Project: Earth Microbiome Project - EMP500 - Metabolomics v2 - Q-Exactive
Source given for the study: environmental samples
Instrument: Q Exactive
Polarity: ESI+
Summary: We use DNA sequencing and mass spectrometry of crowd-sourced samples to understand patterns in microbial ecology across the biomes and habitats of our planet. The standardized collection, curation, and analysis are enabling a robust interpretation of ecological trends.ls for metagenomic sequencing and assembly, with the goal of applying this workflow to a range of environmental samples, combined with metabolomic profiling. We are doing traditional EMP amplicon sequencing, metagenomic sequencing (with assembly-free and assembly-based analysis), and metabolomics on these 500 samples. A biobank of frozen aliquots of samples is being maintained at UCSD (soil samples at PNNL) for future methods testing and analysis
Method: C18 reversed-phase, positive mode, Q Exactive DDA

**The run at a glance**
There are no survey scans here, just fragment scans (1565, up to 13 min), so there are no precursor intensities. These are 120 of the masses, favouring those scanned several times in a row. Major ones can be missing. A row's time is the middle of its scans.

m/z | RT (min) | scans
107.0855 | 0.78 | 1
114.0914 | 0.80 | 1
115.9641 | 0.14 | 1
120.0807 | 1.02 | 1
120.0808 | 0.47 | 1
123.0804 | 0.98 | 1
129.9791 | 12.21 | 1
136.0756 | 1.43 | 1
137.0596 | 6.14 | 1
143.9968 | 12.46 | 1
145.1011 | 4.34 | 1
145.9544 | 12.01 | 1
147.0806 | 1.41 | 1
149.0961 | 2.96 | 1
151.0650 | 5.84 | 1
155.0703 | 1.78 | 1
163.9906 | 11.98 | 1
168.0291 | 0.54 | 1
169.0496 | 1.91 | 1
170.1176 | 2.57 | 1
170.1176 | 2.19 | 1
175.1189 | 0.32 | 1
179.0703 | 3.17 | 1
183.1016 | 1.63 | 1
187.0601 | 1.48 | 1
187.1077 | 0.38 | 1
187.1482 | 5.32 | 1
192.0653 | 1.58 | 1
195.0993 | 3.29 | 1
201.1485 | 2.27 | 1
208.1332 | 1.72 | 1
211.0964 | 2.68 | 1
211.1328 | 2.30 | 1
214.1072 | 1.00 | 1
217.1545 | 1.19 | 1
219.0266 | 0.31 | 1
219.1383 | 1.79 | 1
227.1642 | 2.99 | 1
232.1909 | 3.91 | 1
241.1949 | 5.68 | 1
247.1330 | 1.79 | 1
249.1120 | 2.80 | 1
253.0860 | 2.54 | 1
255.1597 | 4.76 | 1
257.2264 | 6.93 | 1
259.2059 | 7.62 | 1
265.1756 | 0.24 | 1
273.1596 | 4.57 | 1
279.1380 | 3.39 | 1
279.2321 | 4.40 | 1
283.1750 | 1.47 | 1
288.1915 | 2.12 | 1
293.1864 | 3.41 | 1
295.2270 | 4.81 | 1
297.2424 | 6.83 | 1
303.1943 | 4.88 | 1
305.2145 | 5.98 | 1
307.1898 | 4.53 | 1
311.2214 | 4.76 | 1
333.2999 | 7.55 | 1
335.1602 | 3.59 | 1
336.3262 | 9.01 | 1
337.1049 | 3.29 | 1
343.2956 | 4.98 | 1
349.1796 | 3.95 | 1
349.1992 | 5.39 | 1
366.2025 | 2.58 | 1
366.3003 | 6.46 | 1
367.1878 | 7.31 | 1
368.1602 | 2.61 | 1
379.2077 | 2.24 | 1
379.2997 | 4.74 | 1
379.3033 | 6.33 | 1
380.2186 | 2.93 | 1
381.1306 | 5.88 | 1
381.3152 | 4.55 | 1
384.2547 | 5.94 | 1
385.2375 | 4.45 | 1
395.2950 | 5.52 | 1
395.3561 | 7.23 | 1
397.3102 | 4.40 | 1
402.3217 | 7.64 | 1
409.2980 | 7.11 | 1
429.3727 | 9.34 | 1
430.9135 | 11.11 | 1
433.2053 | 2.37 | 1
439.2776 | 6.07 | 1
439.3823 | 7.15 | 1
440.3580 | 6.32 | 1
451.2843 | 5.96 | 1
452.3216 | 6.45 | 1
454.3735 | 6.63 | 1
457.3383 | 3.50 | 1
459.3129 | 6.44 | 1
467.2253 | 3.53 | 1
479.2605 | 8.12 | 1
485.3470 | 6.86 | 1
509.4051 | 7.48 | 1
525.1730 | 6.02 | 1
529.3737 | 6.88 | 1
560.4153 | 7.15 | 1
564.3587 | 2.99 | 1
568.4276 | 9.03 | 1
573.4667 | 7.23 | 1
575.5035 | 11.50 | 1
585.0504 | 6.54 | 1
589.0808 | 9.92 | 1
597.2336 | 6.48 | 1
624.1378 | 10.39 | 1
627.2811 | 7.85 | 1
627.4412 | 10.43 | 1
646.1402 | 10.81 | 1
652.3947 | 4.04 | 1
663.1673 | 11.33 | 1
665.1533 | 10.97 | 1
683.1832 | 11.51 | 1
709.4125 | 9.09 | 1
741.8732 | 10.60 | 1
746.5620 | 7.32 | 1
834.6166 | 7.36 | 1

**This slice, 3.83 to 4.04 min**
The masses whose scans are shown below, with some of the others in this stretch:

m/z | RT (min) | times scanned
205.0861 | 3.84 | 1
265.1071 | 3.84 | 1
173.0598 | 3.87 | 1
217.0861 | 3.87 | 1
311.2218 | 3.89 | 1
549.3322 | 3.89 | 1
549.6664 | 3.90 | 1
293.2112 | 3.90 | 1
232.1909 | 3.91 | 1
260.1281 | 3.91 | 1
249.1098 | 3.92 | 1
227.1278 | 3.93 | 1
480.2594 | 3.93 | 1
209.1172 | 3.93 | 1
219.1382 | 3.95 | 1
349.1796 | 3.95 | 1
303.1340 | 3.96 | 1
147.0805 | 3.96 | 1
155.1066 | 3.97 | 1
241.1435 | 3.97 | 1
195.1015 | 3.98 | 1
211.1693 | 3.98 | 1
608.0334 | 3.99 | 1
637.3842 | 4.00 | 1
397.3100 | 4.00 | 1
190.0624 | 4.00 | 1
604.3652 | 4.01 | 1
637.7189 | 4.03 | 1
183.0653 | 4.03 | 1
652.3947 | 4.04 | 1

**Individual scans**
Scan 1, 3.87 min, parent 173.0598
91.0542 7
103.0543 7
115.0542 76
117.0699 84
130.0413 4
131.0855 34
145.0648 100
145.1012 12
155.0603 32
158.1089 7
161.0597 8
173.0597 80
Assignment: Ion formula C11H9O2+; adduct and structure open. Confidence 1.00.
Fragment ions:
  145.0648: C10H9O+ (CO lost)
  117.0699: C9H9+ (C2O2 lost)
  115.0542: C9H7+ (C2H2O2 lost)
  103.0543: C8H7+ (C3H2O2 lost)
  91.0542: C7H7+ (C4H2O2 lost)
Structure candidates for C11H8O2 [M+H]+, most likely first:
  Menadione, CC1=CC(=O)c2ccccc2C1=O: 7%
  8-methylnaphthalene-1,2-dione, Cc1cccc2c1C(=O)C(=O)C=C2: 5%
  6-methylnaphthalene-1,2-dione, Cc1ccc2c(c1)C=CC(=O)C2=O: 3%
  none of these: 85%

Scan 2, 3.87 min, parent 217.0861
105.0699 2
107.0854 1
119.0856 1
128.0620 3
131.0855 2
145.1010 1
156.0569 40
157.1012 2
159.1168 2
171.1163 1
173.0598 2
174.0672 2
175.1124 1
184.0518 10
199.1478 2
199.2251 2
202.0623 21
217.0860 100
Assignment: Ion formula C13H13O3+; adduct and structure open. Confidence 1.00.
Fragment ions:
  217.0860: C13H13O3+ precursor
  202.0623: C12H10O3+•
  184.0518: C12H8O2+•
  173.0598: C11H9O2+ (C2H4O lost)
  156.0569: C11H8O+•
Structure candidates for C13H12O3 [M+H]+, most likely first:
  COc1ccc2ccccc(=O)c2c1OC (in silico): 14%
  none of these: 86%

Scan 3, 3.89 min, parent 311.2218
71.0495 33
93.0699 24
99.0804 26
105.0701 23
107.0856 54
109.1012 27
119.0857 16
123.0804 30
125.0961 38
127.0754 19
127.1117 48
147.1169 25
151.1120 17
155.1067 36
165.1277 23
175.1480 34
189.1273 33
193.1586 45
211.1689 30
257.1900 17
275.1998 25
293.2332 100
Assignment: Ion formula C18H31O4+; adduct and structure open. Confidence 1.00.
Fragment ions:
  275.1998: C18H27O2+ (2 H2O lost)
  257.1900: C18H25O+ (3 H2O lost)
  211.1689: C13H23O2+ (C5H8O2 lost)
  193.1586: C13H21O+ (C5H10O3 lost)
  175.1480: C13H19+ (C5H12O4 lost)
  165.1277: C11H17O+ (C7H14O3 lost)
  155.1067: C9H15O2+ (C9H16O2 lost)
  151.1120: C10H15O+ (C8H16O3 lost)
  147.1169: C11H15+ (C7H16O4 lost)
  127.1117: C8H15O+ (C10H16O3 lost)
  127.0754: C7H11O2+ (C11H20O2 lost)
  125.0961: C8H13O+ (C10H18O3 lost)
  123.0804: C8H11O+ (C10H20O3 lost)
  119.0857: C9H11+ (C9H20O4 lost)
  109.1012: C8H13+
  107.0856: C8H11+
  105.0701: C8H9+
  99.0804: C6H11O+
  93.0699: C7H9+
  71.0495: C4H7O+

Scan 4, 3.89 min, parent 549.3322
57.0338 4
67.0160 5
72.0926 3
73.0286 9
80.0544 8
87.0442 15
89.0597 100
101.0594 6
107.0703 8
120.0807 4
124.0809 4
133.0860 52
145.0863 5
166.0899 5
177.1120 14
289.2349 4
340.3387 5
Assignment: By mass alone: 133.0860 C6H13O3+, 107.0703 C4H11O3+, 101.0594 C5H9O2+, 89.0597 C4H9O2+, 87.0442 C4H7O2+, 73.0286 C3H5O2+. Formula: undetermined. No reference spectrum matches.

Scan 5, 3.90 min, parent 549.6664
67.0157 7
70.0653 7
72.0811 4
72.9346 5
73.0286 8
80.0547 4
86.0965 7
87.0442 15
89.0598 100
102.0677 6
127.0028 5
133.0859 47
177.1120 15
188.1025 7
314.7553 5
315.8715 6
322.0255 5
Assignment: By mass alone: 133.0859 C6H13O3+, 89.0598 C4H9O2+, 87.0442 C4H7O2+, 86.0965 C5H12N+, 73.0286 C3H5O2+, 70.0653 C4H8N+. Formula: undetermined. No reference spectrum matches.

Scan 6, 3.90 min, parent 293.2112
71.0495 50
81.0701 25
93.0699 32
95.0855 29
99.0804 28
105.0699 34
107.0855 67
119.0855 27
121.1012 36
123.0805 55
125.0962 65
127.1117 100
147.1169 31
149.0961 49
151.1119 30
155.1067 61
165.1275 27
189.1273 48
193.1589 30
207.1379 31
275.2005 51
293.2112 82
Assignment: Ion formula C18H29O3+; adduct and structure open. Confidence 1.00.
Fragment ions:
  293.2112: C18H29O3+ precursor
  275.2005: C18H27O2+ (H2O lost)
  207.1379: C13H19O2+ (C5H10O lost)
  193.1589: C13H21O+ (C5H8O2 lost)
  189.1273: C13H17O+ (C5H12O2 lost)
  165.1275: C11H17O+ (C7H12O2 lost)
  155.1067: C9H15O2+ (C9H14O lost)
  151.1119: C10H15O+ (C8H14O2 lost)
  149.0961: C10H13O+ (C8H16O2 lost)
  147.1169: C11H15+ (C7H14O3 lost)
  127.1117: C8H15O+ (C10H14O2 lost)
  125.0962: C8H13O+ (C10H16O2 lost)
  123.0805: C8H11O+ (C10H18O2 lost)
  121.1012: C9H13+ (C9H16O3 lost)
  119.0855: C9H11+ (C9H18O3 lost)
  107.0855: C8H11+ (C10H18O3 lost)
  105.0699: C8H9+ (C10H20O3 lost)
  99.0804: C6H11O+ (C12H18O2 lost)
  95.0855: C7H11+ (C11H18O3 lost)
  93.0699: C7H9+
  81.0701: C6H9+
  71.0495: C4H7O+

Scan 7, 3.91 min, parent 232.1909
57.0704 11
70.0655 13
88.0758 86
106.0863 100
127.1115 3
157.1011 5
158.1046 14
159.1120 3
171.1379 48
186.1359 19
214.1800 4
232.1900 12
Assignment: [M+H]+ of C12H25NO3, probably N,N-bis(2-hydroxyethyl)octanamide, CCCCCCCC(=O)N(CCO)CCO. Confidence 0.77. Likely class: Fatty Acyls.
Fragment ions:
  232.1900: C12H26NO3+ precursor
  171.1379: C10H19O2+ (C2H7NO lost)
  106.0863: C4H12NO2+ from *N(CCO)CCO
  88.0758: C4H10NO+ (C8H16O2 lost)
  70.0655: C4H8N+ (C8H18O3 lost)
  57.0704: C4H9+ from *CCCC
Structure candidates for C12H25NO3 [M+H]+, most likely first:
  N,N-bis(2-hydroxyethyl)octanamide, CCCCCCCC(=O)N(CCO)CCO: 77%
  none of these: 23%

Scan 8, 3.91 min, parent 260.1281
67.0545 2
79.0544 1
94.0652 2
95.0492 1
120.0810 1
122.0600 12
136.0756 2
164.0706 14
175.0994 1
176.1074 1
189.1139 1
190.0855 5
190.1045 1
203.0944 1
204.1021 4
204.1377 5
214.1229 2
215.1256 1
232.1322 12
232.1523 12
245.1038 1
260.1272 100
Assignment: Ion formula probably C15H18NO3+. This ion alone may not settle the call. Confidence 0.89.
Fragment ions:
  260.1272: C15H18NO3+ precursor
  232.1322: C14H18NO2+ (CO lost)
  214.1229: C14H16NO+ (CH2O2 lost)
  204.1377: C13H18NO+ (C2O2 lost)
  204.1021: C12H14NO2+ (C3H4O lost)
  190.0855: C11H12NO2+ (C4H6O lost)
  176.1074: C11H14NO+ (C4H4O2 lost)
  164.0706: C9H10NO2+ (C6H8O lost)
  136.0756: C8H10NO+ (C7H8O2 lost)
  122.0600: C7H8NO+ (C8H10O2 lost)
  120.0810: C8H10N+ (C7H8O3 lost)
  95.0492: C6H7O+ (C9H11NO2 lost)
  94.0652: C6H8N+ (C9H10O3 lost)
  79.0544: C6H7+ (C9H11NO3 lost)
  67.0545: C5H7+ (C10H11NO3 lost)

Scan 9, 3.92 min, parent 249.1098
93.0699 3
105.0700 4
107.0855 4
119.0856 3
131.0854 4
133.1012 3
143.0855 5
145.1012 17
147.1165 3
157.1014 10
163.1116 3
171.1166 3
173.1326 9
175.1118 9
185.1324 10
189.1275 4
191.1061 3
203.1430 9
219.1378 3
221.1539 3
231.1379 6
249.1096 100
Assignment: Likely formula C12H18O4 ([M+Na]+, ion C12H18NaO4+). This scan alone may not settle the call. Confidence 0.87.
Fragment ions:
  249.1096: C12H18NaO4+ precursor
  191.1061: C12H15O2+
  175.1118: C12H15O+
  163.1116: C11H15O+ (CH3NaO3 lost)
  157.1014: C12H13+
  147.1165: C11H15+ (CH3NaO4 lost)
  145.1012: C11H13+
  143.0855: C11H11+
  133.1012: C10H13+ (C2H5NaO4 lost)
  131.0854: C10H11+
  119.0856: C9H11+ (C3H7NaO4 lost)
  107.0855: C8H11+ (C4H7NaO4 lost)
  105.0700: C8H9+ (C4H9NaO4 lost)
  93.0699: C7H9+ (C5H9NaO4 lost)

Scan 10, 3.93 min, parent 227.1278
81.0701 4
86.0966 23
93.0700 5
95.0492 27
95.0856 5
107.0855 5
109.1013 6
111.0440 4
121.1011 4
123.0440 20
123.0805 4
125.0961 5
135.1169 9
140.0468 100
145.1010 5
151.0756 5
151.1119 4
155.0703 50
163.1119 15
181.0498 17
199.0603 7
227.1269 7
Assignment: Elutes with scan 9, and together they fit one molecule, C12H18O4, as [M+Na]+ there and [M+H]+ here. Without that clue: Precursor loses CH2O2 + H2O to 163.1119. By mass alone: 163.1119 C11H15O+, 155.0703 C8H11O3+, 151.0756 C9H11O2+, 135.1169 C10H15+, 125.0961 C8H13O+, 123.0440 C7H7O2+, 109.1013 C8H13+, 95.0492 C6H7O+, 86.0966 C5H12N+. Formula: undetermined. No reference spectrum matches.

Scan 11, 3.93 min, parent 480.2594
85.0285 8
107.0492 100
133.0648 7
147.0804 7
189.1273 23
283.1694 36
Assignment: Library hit: 2-[1,7-bis(4-hydroxyphenyl)heptan-3-yloxy]-6-(hydroxymethyl)oxane-3,4,5-triol; C25H34O8; [M+NH4]+; OCC1OC(OC(CCCCc2ccc(O)cc2)CCc2ccc(O)cc2)C(O)C(O)C1O. Stereochemistry is not determined. Compound class: Phenylpropanoids and polyketides > Diarylheptanoids.
Fragment ions:
  283.1694: C19H23O2+ (C6H15NO6 lost)
  189.1273: C13H17O+
  147.0804: C10H11O+
  133.0648: C9H9O+
  107.0492: C7H7O+
  85.0285: C4H5O2+

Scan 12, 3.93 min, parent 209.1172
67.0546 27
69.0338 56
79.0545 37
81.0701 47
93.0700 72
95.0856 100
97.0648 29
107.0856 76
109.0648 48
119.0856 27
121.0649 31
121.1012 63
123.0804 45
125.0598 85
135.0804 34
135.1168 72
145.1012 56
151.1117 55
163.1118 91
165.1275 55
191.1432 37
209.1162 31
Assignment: Ion formula C12H17O3+; adduct and structure open. Confidence 1.00.
Fragment ions:
  209.1162: C12H17O3+ precursor
  165.1275: C11H17O+ (CO2 lost)
  163.1118: C11H15O+ (CH2O2 lost)
  151.1117: C10H15O+ (C2H2O2 lost)
  145.1012: C11H13+ (CH2O2 + H2O lost)
  135.1168: C10H15+ (C2H2O3 lost)
  135.0804: C9H11O+ (C3H6O2 lost)
  125.0598: C7H9O2+ (C5H8O lost)
  123.0804: C8H11O+ (C4H6O2 lost)
  121.1012: C9H13+ (C3H4O3 lost)
  121.0649: C8H9O+ (C4H8O2 lost)
  119.0856: C9H11+ (C3H6O3 lost)
  109.0648: C7H9O+ (C5H8O2 lost)
  107.0856: C8H11+ (C4H6O3 lost)
  97.0648: C6H9O+ (C6H8O2 lost)
  95.0856: C7H11+ (C5H6O3 lost)
  93.0700: C7H9+ (C5H8O3 lost)
  81.0701: C6H9+ (C6H8O3 lost)
  79.0545: C6H7+ (C6H10O3 lost)
  69.0338: C4H5O+ (C8H12O2 lost)
  67.0546: C5H7+ (C7H10O3 lost)

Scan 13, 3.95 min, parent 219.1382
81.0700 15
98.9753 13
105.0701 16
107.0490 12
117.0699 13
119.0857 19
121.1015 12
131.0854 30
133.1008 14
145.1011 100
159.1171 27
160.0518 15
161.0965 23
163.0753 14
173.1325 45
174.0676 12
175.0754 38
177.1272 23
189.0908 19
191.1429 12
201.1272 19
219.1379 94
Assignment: Ion formula C14H19O2+; adduct and structure open. Confidence 0.99.
Fragment ions:
  219.1379: C14H19O2+ precursor
  201.1272: C14H17O+ (H2O lost)
  191.1429: C13H19O+ (CO lost)
  189.0908: C12H13O2+ (C2H6 lost)
  177.1272: C12H17O+ (C2H2O lost)
  175.0754: C11H11O2+ (C3H8 lost)
  173.1325: C13H17+ (CH2O2 lost)
  163.0753: C10H11O2+ (C4H8 lost)
  161.0965: C11H13O+ (C3H6O lost)
  159.1171: C12H15+ (C2H4O2 lost)
  145.1011: C11H13+ (C3H6O2 lost)
  133.1008: C10H13+ (C4H6O2 lost)
  131.0854: C10H11+ (C4H8O2 lost)
  121.1015: C9H13+ (C5H6O2 lost)
  119.0857: C9H11+ (C5H8O2 lost)
  117.0699: C9H9+ (C5H10O2 lost)
  107.0490: C7H7O+ (C7H12O lost)
  105.0701: C8H9+ (C6H10O2 lost)
  81.0700: C6H9+ (C8H10O2 lost)

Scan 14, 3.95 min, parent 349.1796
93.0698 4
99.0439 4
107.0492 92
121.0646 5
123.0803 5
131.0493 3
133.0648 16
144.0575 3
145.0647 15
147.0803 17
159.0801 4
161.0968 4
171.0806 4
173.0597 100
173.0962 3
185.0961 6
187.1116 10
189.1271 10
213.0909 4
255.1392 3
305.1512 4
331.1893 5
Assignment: Ion formula probably C23H25O3+. Confidence 0.58.
Fragment ions:
  213.0909: C14H13O2+ (C9H12O lost)
  189.1271: C13H17O+ (C10H8O2 lost)
  187.1116: C13H15O+ (C10H10O2 lost)
  185.0961: C13H13O+ (C10H12O2 lost)
  173.0597: C11H9O2+ (C12H16O lost)
  171.0806: C12H11O+ (C11H14O2 lost)
  147.0803: C10H11O+
  145.0647: C10H9O+
  133.0648: C9H9O+
  123.0803: C8H11O+
  121.0646: C8H9O+
  107.0492: C7H7O+
  99.0439: C5H7O2+

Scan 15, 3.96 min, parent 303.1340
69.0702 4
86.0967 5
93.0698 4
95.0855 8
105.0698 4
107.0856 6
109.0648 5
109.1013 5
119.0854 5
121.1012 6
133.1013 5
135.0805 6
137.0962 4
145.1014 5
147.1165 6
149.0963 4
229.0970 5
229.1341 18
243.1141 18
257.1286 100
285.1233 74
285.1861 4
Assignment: Likely formula C16H18N2O4 ([M+H]+, ion C16H19N2O4+). Confidence 0.84.
Fragment ions:
  285.1233: C16H17N2O3+ (H2O lost)
  257.1286: C15H17N2O2+ (CH2O2 lost)
  229.1341: C14H17N2O+ (C2H2O3 lost)
  229.0970: C13H13N2O2+ (C3H6O2 lost)
  147.1165: C11H15+ (C5H4N2O4 lost)
  145.1014: C11H13+ (C5H6N2O4 lost)
  135.0805: C9H11O+ (C7H8N2O3 lost)
  133.1013: C10H13+ (C6H6N2O4 lost)
  121.1012: C9H13+ (C7H6N2O4 lost)
  119.0854: C9H11+ (C7H8N2O4 lost)
  109.1013: C8H13+ (C8H6N2O4 lost)
  109.0648: C7H9O+ (C9H10N2O3 lost)
  107.0856: C8H11+ (C8H8N2O4 lost)
  105.0698: C8H9+ (C8H10N2O4 lost)
  95.0855: C7H11+
  93.0698: C7H9+
  86.0967: C5H12N+
Structure candidates for C16H18N2O4 [M+H]+, most likely first:
  C=CC1=C(C)C(=CC2=C(C)C(CCC(=O)O)C(=O)N2)NC1=O: 10%
  CCC1=C(C)C(=O)NC1=CC1=NC(=O)C(CCC(=O)O)=C1C (in silico): 7%
  none of these: 83%

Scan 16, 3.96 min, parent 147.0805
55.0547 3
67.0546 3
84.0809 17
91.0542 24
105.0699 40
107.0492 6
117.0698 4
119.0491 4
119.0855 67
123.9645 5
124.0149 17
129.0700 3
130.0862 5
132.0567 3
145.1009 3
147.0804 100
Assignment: Precursor loses CO to 119.0855, C2H2O to 105.0699. By mass alone: 119.0855 C9H11+, 117.0698 C9H9+, 107.0492 C7H7O+, 105.0699 C8H9+, 91.0542 C7H7+, 84.0809 C5H10N+. Formula: undetermined. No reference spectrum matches.

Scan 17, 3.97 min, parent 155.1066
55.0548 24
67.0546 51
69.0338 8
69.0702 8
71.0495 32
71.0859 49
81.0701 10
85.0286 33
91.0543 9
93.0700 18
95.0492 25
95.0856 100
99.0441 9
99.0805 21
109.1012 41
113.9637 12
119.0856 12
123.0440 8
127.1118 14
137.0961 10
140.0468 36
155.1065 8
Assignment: Ion formula C9H15O2+; adduct and structure open. Confidence 1.00.
Fragment ions:
  155.1065: C9H15O2+ precursor
  137.0961: C9H13O+ (H2O lost)
  127.1118: C8H15O+ (CO lost)
  119.0856: C9H11+ (2 H2O lost)
  109.1012: C8H13+ (CH2O2 lost)
  99.0805: C6H11O+ (C3H4O lost)
  99.0441: C5H7O2+ (C4H8 lost)
  95.0856: C7H11+ (C2H4O2 lost)
  95.0492: C6H7O+ (C3H8O lost)
  93.0700: C7H9+ (C2H6O2 lost)
  91.0543: C7H7+
  85.0286: C4H5O2+ (C5H10 lost)
  81.0701: C6H9+ (C3H6O2 lost)
  71.0859: C5H11+ (C4H4O2 lost)
  71.0495: C4H7O+ (C5H8O lost)
  69.0702: C5H9+ (C4H6O2 lost)
  69.0338: C4H5O+ (C5H10O lost)
  67.0546: C5H7+ (C4H8O2 lost)
  55.0548: C4H7+ (C5H8O2 lost)

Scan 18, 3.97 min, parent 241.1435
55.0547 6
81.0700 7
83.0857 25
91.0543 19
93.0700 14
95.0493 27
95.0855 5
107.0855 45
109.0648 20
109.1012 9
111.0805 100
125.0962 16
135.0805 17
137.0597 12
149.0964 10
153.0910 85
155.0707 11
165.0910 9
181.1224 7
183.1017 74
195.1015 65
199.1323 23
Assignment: Ion formula C13H21O4+; adduct and structure open. Confidence 1.00.
Fragment ions:
  199.1323: C11H19O3+ (C2H2O lost)
  195.1015: C11H15O3+ (C2H6O lost)
  183.1017: C10H15O3+ (C3H6O lost)
  181.1224: C11H17O2+ (C2H4O2 lost)
  165.0910: C10H13O2+ (C3H8O2 lost)
  155.0707: C8H11O3+ (C5H10O lost)
  153.0910: C9H13O2+ (C4H8O2 lost)
  149.0964: C10H13O+ (C3H8O3 lost)
  137.0597: C8H9O2+ (C5H12O2 lost)
  135.0805: C9H11O+ (C4H10O3 lost)
  125.0962: C8H13O+ (C5H8O3 lost)
  111.0805: C7H11O+ (C6H10O3 lost)
  109.1012: C8H13+ (C5H8O4 lost)
  109.0648: C7H9O+ (C6H12O3 lost)
  107.0855: C8H11+ (C5H10O4 lost)
  95.0855: C7H11+ (C6H10O4 lost)
  95.0493: C6H7O+ (C7H14O3 lost)
  93.0700: C7H9+ (C6H12O4 lost)
  91.0543: C7H7+ (C6H14O4 lost)
  83.0857: C6H11+ (C7H10O4 lost)
  81.0700: C6H9+ (C7H12O4 lost)
  55.0547: C4H7+ (C9H14O4 lost)

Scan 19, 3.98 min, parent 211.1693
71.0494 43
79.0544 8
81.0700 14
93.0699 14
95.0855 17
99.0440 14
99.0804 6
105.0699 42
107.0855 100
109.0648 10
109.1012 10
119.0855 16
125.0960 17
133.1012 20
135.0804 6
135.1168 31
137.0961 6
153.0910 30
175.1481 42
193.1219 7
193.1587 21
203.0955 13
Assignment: Likely formula C13H22O2 ([M+H]+, ion C13H23O2+). Confidence 0.91.
Fragment ions:
  193.1587: C13H21O+ (H2O lost)
  175.1481: C13H19+ (2 H2O lost)
  153.0910: C9H13O2+ (C4H10 lost)
  137.0961: C9H13O+ (C4H10O lost)
  135.1168: C10H15+ (C3H8O2 lost)
  133.1012: C10H13+
  125.0960: C8H13O+ (C5H10O lost)
  109.1012: C8H13+ (C5H10O2 lost)
  109.0648: C7H9O+ (C6H14O lost)
  107.0855: C8H11+ (C5H12O2 lost)
  105.0699: C8H9+
  99.0804: C6H11O+ (C7H12O lost)
  99.0440: C5H7O2+ (C8H16 lost)
  95.0855: C7H11+ (C6H12O2 lost)
  93.0699: C7H9+ (C6H14O2 lost)
  81.0700: C6H9+ (C7H14O2 lost)
  79.0544: C6H7+ (C7H16O2 lost)
  71.0494: C4H7O+ (C9H16O lost)
Structure candidates for C13H22O2 [M+H]+, most likely first:
  CC(=O)CCC=C(C)CCC(=O)C(C)C (in silico): 9%
  C=C1CCC(O)C(C)(C)C1CCC(C)=O: 7%
  4-(4-hydroxy-2,6,6-trimethylcyclohexen-1-yl)butan-2-one, CC(=O)CCC1=C(C)CC(O)CC1(C)C: 4%
  none of these: 80%

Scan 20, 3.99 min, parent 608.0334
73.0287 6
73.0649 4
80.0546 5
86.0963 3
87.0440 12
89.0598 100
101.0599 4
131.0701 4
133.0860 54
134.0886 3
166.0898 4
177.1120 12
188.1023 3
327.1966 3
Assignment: By mass alone: 133.0860 C6H13O3+, 89.0598 C4H9O2+, 87.0440 C4H7O2+, 73.0287 C3H5O2+. Formula: undetermined. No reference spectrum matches.

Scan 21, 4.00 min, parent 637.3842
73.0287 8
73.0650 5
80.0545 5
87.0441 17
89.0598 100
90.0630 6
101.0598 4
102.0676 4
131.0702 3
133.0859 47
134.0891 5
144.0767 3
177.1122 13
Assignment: By mass alone: 133.0859 C6H13O3+, 89.0598 C4H9O2+, 87.0441 C4H7O2+, 73.0287 C3H5O2+. Formula: undetermined. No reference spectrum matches.

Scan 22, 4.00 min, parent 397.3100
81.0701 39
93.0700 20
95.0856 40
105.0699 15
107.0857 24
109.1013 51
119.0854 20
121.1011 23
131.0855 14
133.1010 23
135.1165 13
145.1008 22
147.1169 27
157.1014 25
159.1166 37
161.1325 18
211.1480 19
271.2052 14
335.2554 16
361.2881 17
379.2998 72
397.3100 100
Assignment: Ion formula C27H41O2+; adduct and structure open. Confidence 1.00. Likely class: Steroids and steroid derivatives.
Fragment ions:
  397.3100: C27H41O2+ precursor
  379.2998: C27H39O+ (H2O lost)
  361.2881: C27H37+ (2 H2O lost)
  271.2052: C19H27O+ (C8H14O lost)
  211.1480: C16H19+ (C11H22O2 lost)
  161.1325: C12H17+
  159.1166: C12H15+
  157.1014: C12H13+
  147.1169: C11H15+
  145.1008: C11H13+
  135.1165: C10H15+
  133.1010: C10H13+
  131.0855: C10H11+
  121.1011: C9H13+
  119.0854: C9H11+
  109.1013: C8H13+
  107.0857: C8H11+
  105.0699: C8H9+
  95.0856: C7H11+
  93.0700: C7H9+
  81.0701: C6H9+

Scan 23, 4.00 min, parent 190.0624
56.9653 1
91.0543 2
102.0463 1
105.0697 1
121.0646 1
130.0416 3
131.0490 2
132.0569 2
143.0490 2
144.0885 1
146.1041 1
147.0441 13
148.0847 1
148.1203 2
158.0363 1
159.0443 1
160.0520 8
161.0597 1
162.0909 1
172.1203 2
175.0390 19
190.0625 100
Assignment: Reads as calcium adduct ion (CaC5H14N2O3+). Confidence 0.70.

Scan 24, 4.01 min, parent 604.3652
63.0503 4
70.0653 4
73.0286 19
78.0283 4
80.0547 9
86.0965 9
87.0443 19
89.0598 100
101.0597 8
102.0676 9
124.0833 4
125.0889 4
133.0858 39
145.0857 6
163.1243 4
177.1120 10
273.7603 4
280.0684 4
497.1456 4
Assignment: By mass alone: 145.0857 C7H13O3+, 133.0858 C6H13O3+, 101.0597 C5H9O2+, 89.0598 C4H9O2+, 87.0443 C4H7O2+, 86.0965 C5H12N+, 73.0286 C3H5O2+. Formula: undetermined. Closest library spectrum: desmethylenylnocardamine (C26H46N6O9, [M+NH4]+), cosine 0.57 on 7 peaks; too weak to name it.

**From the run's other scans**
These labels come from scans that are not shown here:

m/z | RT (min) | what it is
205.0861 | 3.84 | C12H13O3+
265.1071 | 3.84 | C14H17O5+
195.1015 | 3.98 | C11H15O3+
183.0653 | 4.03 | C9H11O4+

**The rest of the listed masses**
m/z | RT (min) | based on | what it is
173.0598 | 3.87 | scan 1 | C11H9O2+
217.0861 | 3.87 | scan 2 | C13H13O3+
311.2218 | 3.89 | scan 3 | C18H31O4+
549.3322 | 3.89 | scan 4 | unknown
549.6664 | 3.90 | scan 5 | unknown
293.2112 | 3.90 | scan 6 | C18H29O3+
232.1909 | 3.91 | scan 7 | likely N,N-bis(2-hydroxyethyl)octanamide, C12H25NO3 [M+H]+, usually a lab contaminant
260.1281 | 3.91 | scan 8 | tentatively C15H18NO3+
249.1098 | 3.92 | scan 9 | probably C12H18O4 [M+Na]+
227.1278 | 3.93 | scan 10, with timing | probably [M+H]+ of the molecule that gives 249.1098 (C12H18O4)
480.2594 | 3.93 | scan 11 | putatively 2-[1,7-bis(4-hydroxyphenyl)heptan-3-yloxy]-6-(hydroxymethyl)oxane-3,4,5-triol or an isomer, C25H34O8 [M+NH4]+
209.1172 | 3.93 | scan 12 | C12H17O3+
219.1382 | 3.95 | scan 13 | C14H19O2+
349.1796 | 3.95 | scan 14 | tentatively C23H25O3+
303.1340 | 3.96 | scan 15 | probably C16H18N2O4 [M+H]+
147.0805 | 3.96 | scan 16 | unknown
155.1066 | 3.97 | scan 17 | C9H15O2+
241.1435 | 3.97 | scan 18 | C13H21O4+
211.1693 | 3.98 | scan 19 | probably C13H22O2 [M+H]+
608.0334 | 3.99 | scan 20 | unknown
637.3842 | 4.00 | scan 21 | unknown
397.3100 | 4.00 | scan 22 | C27H41O2+
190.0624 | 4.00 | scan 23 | probably a calcium adduct ion
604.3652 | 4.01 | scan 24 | unknown
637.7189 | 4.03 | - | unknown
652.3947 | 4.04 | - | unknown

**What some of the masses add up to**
- At 3.92 min, 2 masses probably come from one molecule, C12H18O4: 249.1098 [M+Na]+ and 227.1278 [M+H]+.